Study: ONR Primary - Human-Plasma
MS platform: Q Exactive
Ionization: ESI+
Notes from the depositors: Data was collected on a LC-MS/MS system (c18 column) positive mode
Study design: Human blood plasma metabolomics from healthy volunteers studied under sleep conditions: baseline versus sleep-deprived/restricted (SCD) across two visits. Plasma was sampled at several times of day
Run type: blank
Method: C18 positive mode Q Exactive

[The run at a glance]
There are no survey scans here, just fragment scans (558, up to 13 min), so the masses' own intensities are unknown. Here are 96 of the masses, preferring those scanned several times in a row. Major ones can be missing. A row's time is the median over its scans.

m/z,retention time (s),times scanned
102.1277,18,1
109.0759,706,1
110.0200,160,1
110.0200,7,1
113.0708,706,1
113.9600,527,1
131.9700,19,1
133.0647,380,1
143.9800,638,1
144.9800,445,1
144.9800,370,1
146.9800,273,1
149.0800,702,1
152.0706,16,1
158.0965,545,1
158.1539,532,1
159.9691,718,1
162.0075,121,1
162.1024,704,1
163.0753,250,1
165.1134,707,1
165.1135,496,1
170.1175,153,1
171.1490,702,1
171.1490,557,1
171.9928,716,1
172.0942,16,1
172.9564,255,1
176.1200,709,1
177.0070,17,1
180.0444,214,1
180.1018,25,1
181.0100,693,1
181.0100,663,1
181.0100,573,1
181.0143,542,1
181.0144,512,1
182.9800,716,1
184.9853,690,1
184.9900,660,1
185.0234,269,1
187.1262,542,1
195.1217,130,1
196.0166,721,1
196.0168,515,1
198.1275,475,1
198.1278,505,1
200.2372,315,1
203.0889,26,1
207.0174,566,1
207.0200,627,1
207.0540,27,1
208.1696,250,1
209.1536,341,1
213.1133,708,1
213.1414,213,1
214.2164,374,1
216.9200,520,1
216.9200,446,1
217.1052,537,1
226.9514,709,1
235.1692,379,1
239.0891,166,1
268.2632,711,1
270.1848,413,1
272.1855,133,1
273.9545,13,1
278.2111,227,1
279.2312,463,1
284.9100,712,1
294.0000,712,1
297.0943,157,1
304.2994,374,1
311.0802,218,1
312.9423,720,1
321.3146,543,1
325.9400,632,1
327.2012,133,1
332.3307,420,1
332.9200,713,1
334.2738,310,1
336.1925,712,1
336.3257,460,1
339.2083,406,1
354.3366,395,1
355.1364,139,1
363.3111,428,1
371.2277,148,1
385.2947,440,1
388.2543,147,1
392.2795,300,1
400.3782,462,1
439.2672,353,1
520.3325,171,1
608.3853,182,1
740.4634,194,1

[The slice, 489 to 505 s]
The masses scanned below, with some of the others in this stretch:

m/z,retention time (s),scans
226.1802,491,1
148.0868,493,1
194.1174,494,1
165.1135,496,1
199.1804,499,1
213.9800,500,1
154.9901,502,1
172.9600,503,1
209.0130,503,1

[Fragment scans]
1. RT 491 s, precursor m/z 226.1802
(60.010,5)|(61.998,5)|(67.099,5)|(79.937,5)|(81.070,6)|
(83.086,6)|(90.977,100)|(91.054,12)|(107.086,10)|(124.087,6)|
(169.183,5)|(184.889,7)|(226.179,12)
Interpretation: Tentative composition C13H24NO2+. A better scan would help confirm this. Some main peaks are unassigned, so the spectrum may be mixed.

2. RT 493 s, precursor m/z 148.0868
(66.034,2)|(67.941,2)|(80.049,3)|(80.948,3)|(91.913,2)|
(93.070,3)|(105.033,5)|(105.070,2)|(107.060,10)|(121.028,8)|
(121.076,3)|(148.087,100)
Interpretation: Composition C8H10N3+; not identified further.

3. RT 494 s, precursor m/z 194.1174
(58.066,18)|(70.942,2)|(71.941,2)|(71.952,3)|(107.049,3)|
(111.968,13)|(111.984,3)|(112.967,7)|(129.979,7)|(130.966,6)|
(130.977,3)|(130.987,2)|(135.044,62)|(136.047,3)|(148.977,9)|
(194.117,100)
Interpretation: [M]+ of C11H16NO2; best candidate, uncertain: (4-carboxyphenyl)methyl-trimethylazanium, C[N+](C)(C)Cc1ccc(C(=O)O)cc1.
Possible structures for C11H16NO2 [M]+ (probability): 0.53 (4-carboxyphenyl)methyl-trimethylazanium, C[N+](C)(C)Cc1ccc(C(=O)O)cc1; 0.47 not listed
Annotated peaks: 58.066: C3H8N+; 107.049: C7H7O+ (loss of C4H9NO); 135.044: C8H7O2+ (loss of C3H9N); 194.117: C11H16NO2+ (precursor)

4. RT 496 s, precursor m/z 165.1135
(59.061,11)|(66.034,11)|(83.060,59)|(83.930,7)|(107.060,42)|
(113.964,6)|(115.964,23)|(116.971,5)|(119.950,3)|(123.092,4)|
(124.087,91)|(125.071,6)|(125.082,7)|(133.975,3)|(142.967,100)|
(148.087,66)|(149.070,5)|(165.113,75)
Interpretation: Tentative composition C8H13N4+.
Annotated peaks: 59.061: C2H7N2+; 66.034: C4H4N+ (loss of C4H9N3); 83.060: C4H7N2+ (loss of C4H6N2); 107.060: C6H7N2+ (loss of C2H6N2); 124.087: C6H10N3+ (loss of C2H3N); 125.082: C5H9N4+ (loss of C3H4); 148.087: C8H10N3+ (loss of NH3); 165.113: C8H13N4+ (precursor)

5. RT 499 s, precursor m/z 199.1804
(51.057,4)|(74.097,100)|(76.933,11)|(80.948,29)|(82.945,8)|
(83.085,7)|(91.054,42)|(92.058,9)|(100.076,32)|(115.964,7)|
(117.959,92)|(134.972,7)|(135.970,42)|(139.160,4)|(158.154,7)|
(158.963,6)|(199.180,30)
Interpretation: Likely formula C11H22N2O ([M+H]+, ion C11H23N2O+).

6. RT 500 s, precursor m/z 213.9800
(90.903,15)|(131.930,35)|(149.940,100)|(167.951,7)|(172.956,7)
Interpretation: Likely inorganic or metal-containing ion.

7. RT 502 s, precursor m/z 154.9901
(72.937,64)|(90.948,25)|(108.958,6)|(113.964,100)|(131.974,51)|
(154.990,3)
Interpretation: Likely inorganic or metal-containing ion.

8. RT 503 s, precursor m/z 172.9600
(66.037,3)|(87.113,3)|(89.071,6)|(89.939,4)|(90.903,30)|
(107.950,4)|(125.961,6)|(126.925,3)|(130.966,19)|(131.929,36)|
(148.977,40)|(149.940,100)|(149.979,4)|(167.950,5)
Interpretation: Likely inorganic or metal-containing ion.

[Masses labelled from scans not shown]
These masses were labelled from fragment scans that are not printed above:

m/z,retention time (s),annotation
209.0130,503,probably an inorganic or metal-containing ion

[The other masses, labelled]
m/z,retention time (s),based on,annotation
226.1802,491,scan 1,tentatively C13H24NO2+ (the spectrum may be mixed)
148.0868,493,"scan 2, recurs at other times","probably C8H10N3+ (perhaps background, or a peak's tail)"
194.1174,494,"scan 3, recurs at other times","tentatively (4-carboxyphenyl)methyl-trimethylazanium, C11H16NO2 [M]+, usually a lab contaminant (perhaps background, or a peak's tail)"
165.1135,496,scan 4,tentatively C8H13N4+
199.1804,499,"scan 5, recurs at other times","probably C11H22N2O [M+H]+ (perhaps background, or a peak's tail)"
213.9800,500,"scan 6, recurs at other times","probably an inorganic or metal-containing ion (perhaps background, or a peak's tail)"
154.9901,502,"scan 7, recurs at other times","probably an inorganic or metal-containing ion (perhaps background, or a peak's tail)"
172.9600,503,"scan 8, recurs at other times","probably an inorganic or metal-containing ion (perhaps background, or a peak's tail)"